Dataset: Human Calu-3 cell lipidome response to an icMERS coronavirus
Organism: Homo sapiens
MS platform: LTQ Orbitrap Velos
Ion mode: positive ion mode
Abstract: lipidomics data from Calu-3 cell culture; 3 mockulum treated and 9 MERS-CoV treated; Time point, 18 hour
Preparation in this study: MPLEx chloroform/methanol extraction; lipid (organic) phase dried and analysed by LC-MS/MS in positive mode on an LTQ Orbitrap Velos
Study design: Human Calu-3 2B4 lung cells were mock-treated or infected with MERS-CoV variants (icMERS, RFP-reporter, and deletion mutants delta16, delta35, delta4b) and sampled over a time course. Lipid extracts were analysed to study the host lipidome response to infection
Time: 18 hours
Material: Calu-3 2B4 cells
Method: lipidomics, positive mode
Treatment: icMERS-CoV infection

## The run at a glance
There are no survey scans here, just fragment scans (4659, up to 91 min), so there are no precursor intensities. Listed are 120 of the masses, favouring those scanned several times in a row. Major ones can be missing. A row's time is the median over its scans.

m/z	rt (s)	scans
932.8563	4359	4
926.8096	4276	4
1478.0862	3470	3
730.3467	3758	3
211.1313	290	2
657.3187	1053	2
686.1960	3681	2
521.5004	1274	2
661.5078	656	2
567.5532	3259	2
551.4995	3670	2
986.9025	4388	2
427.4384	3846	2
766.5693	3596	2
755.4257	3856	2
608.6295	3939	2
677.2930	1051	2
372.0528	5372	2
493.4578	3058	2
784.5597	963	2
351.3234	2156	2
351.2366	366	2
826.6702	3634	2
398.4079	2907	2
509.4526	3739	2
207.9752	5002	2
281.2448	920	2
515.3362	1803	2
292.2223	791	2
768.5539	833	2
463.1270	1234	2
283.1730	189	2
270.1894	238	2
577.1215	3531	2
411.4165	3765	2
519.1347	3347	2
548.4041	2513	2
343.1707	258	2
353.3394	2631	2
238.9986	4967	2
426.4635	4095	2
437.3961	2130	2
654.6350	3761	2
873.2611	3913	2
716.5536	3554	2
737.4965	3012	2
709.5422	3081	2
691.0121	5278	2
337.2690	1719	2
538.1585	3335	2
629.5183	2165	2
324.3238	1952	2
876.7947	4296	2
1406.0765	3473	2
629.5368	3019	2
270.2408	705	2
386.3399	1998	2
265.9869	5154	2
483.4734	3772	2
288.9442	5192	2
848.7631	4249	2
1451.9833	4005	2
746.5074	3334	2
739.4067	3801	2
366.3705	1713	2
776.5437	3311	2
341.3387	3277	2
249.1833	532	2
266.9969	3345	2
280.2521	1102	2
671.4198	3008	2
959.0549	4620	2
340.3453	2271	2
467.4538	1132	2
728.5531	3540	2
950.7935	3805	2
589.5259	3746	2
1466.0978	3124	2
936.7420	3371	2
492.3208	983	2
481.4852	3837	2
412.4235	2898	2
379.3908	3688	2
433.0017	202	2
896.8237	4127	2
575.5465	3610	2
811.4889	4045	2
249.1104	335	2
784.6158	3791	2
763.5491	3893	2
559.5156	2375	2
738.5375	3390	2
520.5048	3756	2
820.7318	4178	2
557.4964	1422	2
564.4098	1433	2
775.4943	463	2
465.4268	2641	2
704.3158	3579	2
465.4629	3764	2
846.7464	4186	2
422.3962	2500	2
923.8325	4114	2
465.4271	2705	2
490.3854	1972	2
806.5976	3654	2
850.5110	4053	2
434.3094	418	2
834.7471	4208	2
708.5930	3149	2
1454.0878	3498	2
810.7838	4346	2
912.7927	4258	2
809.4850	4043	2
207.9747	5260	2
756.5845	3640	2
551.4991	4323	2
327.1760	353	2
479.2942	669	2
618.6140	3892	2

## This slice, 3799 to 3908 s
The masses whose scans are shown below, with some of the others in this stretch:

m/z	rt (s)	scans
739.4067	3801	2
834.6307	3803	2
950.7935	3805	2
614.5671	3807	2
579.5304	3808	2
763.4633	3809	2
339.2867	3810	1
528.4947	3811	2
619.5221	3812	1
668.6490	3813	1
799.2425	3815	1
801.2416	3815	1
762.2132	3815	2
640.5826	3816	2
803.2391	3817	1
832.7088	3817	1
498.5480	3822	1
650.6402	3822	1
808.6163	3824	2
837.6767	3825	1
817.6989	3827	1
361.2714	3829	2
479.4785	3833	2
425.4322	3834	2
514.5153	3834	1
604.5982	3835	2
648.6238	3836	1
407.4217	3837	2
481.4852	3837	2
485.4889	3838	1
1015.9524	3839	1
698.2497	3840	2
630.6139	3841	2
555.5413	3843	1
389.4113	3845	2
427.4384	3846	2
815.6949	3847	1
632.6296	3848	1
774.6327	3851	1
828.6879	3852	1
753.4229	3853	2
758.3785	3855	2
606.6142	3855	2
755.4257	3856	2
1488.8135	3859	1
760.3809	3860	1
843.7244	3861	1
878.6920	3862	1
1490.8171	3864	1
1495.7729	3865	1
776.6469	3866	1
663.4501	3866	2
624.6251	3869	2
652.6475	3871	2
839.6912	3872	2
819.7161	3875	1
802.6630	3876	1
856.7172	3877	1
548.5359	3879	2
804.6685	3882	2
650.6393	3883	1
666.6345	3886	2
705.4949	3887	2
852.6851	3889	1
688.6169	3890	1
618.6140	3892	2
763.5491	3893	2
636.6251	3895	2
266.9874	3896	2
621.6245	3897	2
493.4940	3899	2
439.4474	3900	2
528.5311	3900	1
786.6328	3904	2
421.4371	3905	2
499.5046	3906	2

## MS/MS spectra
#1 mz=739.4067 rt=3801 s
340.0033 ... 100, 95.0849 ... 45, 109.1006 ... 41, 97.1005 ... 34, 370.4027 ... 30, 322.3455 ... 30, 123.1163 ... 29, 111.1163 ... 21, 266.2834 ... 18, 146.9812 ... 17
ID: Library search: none. Candidate ion formulas, none certain: C36H59N4O12+, score 0.09. Small ions: 123.1163 C9H15+, 111.1163 C8H15+, 109.1006 C8H13+, 97.1005 C7H13+, 95.0849 C7H11+.

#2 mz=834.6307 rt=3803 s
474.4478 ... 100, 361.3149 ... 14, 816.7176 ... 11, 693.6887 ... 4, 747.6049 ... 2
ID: Tentative composition C49H89NO7P+. A better scan would help confirm this.

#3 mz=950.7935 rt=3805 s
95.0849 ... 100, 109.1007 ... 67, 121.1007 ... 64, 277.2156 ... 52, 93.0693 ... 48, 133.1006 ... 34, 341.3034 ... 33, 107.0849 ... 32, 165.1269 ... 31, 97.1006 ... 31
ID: Tentative composition C57H108NO9+.
Annotated peaks:
93.0693 C7H9+
95.0849 C7H11+
97.1006 C7H13+
107.0849 C8H11+
109.1007 C8H13+
121.1007 C9H13+
133.1006 C10H13+
165.1269 C11H17O+
277.2156 C18H29O2+
341.3034 C21H41O3+

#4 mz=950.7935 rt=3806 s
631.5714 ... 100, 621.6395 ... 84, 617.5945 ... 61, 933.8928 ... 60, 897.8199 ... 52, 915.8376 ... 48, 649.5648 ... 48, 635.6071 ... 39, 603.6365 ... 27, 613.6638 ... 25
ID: Composition C57H108NO9+; not identified further. A better scan would help confirm this.

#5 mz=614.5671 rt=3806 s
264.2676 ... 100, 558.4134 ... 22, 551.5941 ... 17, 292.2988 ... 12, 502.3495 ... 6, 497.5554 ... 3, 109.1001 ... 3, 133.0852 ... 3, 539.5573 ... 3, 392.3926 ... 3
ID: Composition C37H76NO5+; not identified further. Estimated probability 0.92. Class: Glycerolipids. A better scan would help confirm this.
Annotated peaks:
264.2676 C18H34N+
292.2988 C20H38N+

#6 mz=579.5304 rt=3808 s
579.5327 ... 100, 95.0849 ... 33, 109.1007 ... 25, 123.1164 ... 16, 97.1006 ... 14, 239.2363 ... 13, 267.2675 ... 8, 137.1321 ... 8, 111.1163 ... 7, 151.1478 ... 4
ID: Tentative composition C37H71O4+.
Annotated peaks:
95.0849 C7H11+
97.1006 C7H13+
109.1007 C8H13+
111.1163 C8H15+
123.1164 C9H15+
137.1321 C10H17+
151.1478 C11H19+
239.2363 C16H31O+
267.2675 C18H35O+
579.5327 precursor

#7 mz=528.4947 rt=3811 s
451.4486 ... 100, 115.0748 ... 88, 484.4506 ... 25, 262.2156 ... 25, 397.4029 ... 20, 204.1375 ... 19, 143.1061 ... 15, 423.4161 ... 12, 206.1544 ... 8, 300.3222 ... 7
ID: Tentative composition C32H66NO4+. Estimated probability 0.77.
Annotated peaks:
115.0748 C6H11O2+
143.1061 C8H15O2+
262.2156 C17H28NO+
397.4029 C26H53O2+
451.4486 C30H59O2+ (loss of C2H7NO2)

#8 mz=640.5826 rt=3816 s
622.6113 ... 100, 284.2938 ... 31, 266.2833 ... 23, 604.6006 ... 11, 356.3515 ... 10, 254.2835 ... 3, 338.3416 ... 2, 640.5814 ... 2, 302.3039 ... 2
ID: Composition C39H78NO5+; not identified further. Much of the strong signal is not assigned to this ion.

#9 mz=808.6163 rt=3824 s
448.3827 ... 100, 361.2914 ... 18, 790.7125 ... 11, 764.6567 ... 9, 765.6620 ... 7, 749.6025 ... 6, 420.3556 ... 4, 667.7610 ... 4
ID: Composition C47H87NO7P+; not identified further. Estimated probability 0.97. Class: Glycerophospholipids. A better scan would help confirm this.

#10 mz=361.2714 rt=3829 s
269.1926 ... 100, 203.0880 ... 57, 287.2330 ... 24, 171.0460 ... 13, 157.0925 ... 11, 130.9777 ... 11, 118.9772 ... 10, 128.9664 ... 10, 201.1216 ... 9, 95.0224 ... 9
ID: Composition C23H37O3+; not identified further. A better scan would help confirm this. Much of the strong signal is not assigned to this ion.

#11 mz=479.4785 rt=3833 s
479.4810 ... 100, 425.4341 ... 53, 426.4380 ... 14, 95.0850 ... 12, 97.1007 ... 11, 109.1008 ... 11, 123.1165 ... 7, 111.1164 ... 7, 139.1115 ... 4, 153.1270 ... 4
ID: Tentative composition C32H63O2+. Estimated probability 0.58.
Annotated peaks:
95.0850 C7H11+
97.1007 C7H13+
109.1008 C8H13+
111.1164 C8H15+
123.1165 C9H15+
139.1115 C9H15O+
153.1270 C10H17O+
425.4341 C28H57O2+ (loss of C4H6)
479.4810 precursor

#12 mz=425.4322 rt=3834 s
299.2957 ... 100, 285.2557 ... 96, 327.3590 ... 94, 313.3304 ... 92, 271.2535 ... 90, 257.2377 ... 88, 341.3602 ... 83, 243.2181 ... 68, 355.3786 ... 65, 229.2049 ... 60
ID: Tentative composition C28H57O2+. Much of the strong signal is not assigned to this ion.

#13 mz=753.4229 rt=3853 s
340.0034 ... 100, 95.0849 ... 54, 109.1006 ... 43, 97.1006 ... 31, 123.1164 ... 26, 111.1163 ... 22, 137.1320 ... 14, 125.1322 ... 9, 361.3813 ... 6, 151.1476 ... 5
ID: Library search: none. Formula: undetermined. Small ions: 137.1320 C10H17+, 125.1322 C9H17+, 123.1164 C9H15+, 111.1163 C8H15+, 109.1006 C8H13+, 97.1006 C7H13+, 95.0849 C7H11+.

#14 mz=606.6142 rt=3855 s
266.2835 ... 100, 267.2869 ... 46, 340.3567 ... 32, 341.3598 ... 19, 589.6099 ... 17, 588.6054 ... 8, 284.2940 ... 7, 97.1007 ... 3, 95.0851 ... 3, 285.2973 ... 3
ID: Ion C40H80NO2+, likely [M+H]+ of C40H79NO2; structure open. Estimated probability 0.89.
Annotated peaks:
266.2835 C18H36N+
284.2940 C18H38NO+
340.3567 C22H46NO+
588.6054 C40H78NO+ (loss of H2O)

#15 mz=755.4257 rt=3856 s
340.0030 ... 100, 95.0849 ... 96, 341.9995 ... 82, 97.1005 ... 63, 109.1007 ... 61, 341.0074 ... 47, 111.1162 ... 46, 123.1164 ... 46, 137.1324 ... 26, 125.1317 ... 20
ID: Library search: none. Candidate ion formulas, none certain: C41H64NaO11+, score 0.14. Small ions: 137.1324 C10H17+, 125.1317 C9H17+, 123.1164 C9H15+, 111.1162 C8H15+, 109.1007 C8H13+, 97.1005 C7H13+, 95.0849 C7H11+.

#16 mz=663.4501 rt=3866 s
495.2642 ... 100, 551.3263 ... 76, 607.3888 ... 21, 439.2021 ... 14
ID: Likely Tris(2,4-di-tert-butylphenyl)phosphate, CC(C)(C)c1ccc(OP(=O)(Oc2ccc(C(C)(C)C)cc2C(C)(C)C)Oc2ccc(C(C)(C)C)cc2C(C)(C)C)c(C(C)(C)C)c1 or a close isomer (C42H63O4P, [M+H]+). Estimated probability 0.75. Class: Organic phosphoric acids and derivatives.
Structure candidates for C42H63O4P [M+H]+, most likely first:
Tris(2,4-di-tert-butylphenyl)phosphate, CC(C)(C)c1ccc(OP(=O)(Oc2ccc(C(C)(C)C)cc2C(C)(C)C)Oc2ccc(C(C)(C)C)cc2C(C)(C)C)c(C(C)(C)C)c1 (0.40)
tris(3,5-ditert-butylphenyl) phosphate, CC(C)(C)c1cc(OP(=O)(Oc2cc(C(C)(C)C)cc(C(C)(C)C)c2)Oc2cc(C(C)(C)C)cc(C(C)(C)C)c2)cc(C(C)(C)C)c1 (0.04)
something else (0.56)
Annotated peaks:
439.2021 C26H32O4P+
495.2642 C30H40O4P+
551.3263 C34H48O4P+
607.3888 C38H56O4P+ (loss of C4H8)

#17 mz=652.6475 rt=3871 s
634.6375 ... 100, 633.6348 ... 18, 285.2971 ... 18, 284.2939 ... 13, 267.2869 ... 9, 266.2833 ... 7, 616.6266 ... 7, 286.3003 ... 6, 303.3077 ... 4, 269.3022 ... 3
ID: Tentative composition C42H84NO3+. The selected precursor is its M+2 isotope peak.

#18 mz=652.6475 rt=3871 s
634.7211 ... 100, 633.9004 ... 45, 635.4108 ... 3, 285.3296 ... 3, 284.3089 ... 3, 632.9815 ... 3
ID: Likely inorganic or metal-containing ion. Estimated probability 0.65.

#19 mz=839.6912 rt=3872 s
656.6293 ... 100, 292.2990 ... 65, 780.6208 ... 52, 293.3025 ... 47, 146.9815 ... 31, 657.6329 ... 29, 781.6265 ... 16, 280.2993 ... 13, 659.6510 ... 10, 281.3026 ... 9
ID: A weak lead: SM 42:0;O2, C47H97N2O6P, [M+Na]+. Estimated probability 0.59.
Annotated peaks:
146.9815 C2H5NaO4P+
280.2993 C19H38N+
292.2990 C20H38N+
780.6208 C44H88NNaO6P+ (loss of C3H9N)

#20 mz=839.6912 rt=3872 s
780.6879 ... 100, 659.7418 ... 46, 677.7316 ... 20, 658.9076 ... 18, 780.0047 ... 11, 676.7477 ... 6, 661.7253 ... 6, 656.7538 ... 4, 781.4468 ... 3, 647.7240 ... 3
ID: Composition C47H97N2NaO6P+; not identified further. A better scan would help confirm this.

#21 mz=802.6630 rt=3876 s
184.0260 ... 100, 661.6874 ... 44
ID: Tentative composition C46H93NO7P+. A better scan would help confirm this. Much of the strong signal is not assigned to this ion.

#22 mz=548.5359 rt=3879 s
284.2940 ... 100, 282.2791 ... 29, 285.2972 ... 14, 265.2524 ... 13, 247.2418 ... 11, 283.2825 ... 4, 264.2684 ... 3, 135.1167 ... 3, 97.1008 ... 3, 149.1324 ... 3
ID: Composition C36H70NO2+; not identified further. Estimated probability 1.00. Class: Fatty Acyls.
Annotated peaks:
247.2418 C18H31+
265.2524 C18H33O+
282.2791 C18H36NO+
284.2940 C18H38NO+

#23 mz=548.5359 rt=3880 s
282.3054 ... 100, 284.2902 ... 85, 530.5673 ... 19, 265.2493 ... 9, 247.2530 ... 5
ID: Tentative composition C36H70NO2+. Much of the strong signal is not assigned to this ion.

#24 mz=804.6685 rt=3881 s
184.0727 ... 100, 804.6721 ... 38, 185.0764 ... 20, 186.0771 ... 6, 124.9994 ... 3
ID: Tentative composition C46H93NO7P+. The selected precursor is its M+2 isotope peak. Estimated probability 0.68.

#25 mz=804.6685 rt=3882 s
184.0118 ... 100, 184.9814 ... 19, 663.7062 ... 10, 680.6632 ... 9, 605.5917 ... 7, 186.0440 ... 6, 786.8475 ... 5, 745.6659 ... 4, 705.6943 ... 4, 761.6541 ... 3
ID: Tentative composition C46H93NO7P+. The selected precursor is its M+2 isotope peak. Estimated probability 0.65.

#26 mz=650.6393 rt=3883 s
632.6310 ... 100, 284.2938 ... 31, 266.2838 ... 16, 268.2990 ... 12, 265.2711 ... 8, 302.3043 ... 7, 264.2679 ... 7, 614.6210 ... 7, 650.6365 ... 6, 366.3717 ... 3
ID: A weak lead: Cer 42:1;O2, C42H83NO3, [M+H]+. Estimated probability 0.66.
Annotated peaks:
264.2679 C18H34N+
266.2838 C18H36N+
268.2990 C18H38N+
284.2938 C18H38NO+
302.3043 C18H40NO2+
614.6210 C42H80NO+ (loss of 2 H2O)
632.6310 C42H82NO2+ (loss of H2O)
650.6365 precursor

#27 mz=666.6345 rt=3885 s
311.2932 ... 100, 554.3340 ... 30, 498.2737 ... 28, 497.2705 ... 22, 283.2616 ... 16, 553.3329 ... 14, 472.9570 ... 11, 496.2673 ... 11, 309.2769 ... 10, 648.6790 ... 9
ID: Tentative composition C42H84NO4+.

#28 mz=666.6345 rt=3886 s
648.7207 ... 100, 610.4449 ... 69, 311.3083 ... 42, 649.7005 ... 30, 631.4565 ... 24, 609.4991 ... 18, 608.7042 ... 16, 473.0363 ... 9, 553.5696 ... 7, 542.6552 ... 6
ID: Tentative composition C42H84NO4+. Much of the strong signal is not assigned to this ion.

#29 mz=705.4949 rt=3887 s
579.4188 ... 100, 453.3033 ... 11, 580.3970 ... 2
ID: Tentative composition C45H70O4P+. A better scan would help confirm this. Much of the strong signal is not assigned to this ion.

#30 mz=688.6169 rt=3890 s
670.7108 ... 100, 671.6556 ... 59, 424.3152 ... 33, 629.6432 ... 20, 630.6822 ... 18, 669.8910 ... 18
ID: Tentative composition C42H83NNaO4+. This ion alone may not settle the call.

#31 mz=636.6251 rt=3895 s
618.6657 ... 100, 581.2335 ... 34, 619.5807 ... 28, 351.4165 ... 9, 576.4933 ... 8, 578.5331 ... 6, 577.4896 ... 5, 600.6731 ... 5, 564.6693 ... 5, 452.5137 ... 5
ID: Tentative composition C41H82NO3+. A better scan would help confirm this.

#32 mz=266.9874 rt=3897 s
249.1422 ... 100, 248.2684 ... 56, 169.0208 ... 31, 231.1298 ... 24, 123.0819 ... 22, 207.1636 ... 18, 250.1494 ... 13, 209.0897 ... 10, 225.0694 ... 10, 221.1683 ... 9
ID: Likely inorganic or metal-containing ion. A better scan would help confirm this. Estimated probability 0.78.

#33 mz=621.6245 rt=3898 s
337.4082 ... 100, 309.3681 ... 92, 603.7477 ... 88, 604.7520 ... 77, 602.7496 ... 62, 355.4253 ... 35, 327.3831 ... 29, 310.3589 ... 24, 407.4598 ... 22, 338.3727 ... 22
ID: Composition C40H81N2O2+; not identified further. A better scan would help confirm this. Much of the strong signal is not assigned to this ion.

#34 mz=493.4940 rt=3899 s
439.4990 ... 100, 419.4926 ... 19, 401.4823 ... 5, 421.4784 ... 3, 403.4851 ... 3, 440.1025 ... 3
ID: Tentative composition C33H65O2+. A better scan would help confirm this. Much of the strong signal is not assigned to this ion.

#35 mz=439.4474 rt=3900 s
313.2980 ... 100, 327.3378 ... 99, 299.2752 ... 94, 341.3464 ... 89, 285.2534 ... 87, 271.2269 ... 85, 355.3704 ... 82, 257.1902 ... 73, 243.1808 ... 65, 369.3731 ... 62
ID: Tentative composition C29H59O2+. A better scan would help confirm this. Much of the strong signal is not assigned to this ion.

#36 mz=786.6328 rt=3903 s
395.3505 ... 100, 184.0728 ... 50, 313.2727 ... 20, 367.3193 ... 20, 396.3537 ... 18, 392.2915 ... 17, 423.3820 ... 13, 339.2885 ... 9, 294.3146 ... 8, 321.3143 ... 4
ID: A weak lead: PE O-40:2, C45H88NO7P, [M+H]+. Estimated probability 0.55.
Annotated peaks:
184.0728 C5H15NO4P+
294.3146 C20H40N+
313.2727 C19H37O3+
321.3143 C22H41O+
339.2885 C21H39O3+
367.3193 C23H43O3+
392.2915 C20H43NO4P+
395.3505 C25H47O3+
423.3820 C27H51O3+

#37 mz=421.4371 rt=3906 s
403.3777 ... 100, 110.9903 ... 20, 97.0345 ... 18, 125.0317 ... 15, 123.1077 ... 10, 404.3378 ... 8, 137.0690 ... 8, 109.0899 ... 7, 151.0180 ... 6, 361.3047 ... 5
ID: Composition C29H57O+; not identified further. A better scan would help confirm this. Much of the strong signal is not assigned to this ion.

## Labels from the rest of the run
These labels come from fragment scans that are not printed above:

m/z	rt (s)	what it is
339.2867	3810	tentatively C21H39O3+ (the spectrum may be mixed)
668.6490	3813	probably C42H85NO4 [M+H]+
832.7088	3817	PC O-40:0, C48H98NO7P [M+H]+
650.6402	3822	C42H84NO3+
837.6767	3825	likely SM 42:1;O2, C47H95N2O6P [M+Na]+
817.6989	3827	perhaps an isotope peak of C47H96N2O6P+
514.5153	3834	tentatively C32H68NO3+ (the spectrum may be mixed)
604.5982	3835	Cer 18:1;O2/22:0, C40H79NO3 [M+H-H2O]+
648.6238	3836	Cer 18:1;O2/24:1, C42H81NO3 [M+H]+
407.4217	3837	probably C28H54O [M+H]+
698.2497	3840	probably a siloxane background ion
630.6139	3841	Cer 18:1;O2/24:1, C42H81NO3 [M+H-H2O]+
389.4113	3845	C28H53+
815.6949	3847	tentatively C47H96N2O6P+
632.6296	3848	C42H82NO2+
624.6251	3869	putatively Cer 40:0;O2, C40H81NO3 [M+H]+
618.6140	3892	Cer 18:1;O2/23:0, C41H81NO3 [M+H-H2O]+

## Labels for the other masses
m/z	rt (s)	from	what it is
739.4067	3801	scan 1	no label
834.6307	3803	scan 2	tentatively C49H89NO7P+
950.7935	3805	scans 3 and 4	tentatively C57H108NO9+
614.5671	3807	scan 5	probably C37H76NO5+
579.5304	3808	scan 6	tentatively C37H71O4+
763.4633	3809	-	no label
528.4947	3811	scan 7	tentatively C32H66NO4+
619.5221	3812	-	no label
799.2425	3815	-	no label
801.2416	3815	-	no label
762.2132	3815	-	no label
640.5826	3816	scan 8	probably C39H78NO5+ (the spectrum may be mixed)
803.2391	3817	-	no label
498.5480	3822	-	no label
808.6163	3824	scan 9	probably C47H87NO7P+
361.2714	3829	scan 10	probably C23H37O3+ (the spectrum may be mixed)
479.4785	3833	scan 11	tentatively C32H63O2+
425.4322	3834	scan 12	tentatively C28H57O2+ (the spectrum may be mixed)
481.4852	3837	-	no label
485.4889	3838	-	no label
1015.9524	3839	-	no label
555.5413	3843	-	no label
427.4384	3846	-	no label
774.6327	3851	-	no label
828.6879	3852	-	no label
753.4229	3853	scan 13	no label
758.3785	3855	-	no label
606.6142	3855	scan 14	probably C40H79NO2 [M+H]+
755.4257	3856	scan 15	no label
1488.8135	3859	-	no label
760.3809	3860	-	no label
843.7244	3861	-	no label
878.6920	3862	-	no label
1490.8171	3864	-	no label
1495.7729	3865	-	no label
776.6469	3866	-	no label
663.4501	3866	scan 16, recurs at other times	likely Tris(2,4-di-tert-butylphenyl)phosphate or an isomer, C42H63O4P [M+H]+, usually a lab contaminant (perhaps background, or a peak's tail)
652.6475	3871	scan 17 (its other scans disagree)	perhaps an isotope peak of C42H84NO3+
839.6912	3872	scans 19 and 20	tentatively SM 42:0;O2, C47H97N2O6P [M+Na]+
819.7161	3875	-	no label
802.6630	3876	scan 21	tentatively C46H93NO7P+ (the spectrum may be mixed)
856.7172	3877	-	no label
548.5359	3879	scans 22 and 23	C36H70NO2+
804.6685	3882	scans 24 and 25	perhaps an isotope peak of C46H93NO7P+
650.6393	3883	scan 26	tentatively Cer 42:1;O2, C42H83NO3 [M+H]+
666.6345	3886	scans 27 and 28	tentatively C42H84NO4+
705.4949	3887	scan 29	tentatively C45H70O4P+ (the spectrum may be mixed)
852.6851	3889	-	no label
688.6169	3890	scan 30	tentatively C42H83NNaO4+
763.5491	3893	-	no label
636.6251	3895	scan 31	tentatively C41H82NO3+
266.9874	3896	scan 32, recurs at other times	probably an inorganic or metal-containing ion (perhaps background, or a peak's tail)
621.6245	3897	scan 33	probably C40H81N2O2+ (the spectrum may be mixed)
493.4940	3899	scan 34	tentatively C33H65O2+ (the spectrum may be mixed)
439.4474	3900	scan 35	tentatively C29H59O2+ (the spectrum may be mixed)
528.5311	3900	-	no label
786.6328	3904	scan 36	tentatively PE O-40:2, C45H88NO7P [M+H]+
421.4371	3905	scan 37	probably C29H57O+ (the spectrum may be mixed)
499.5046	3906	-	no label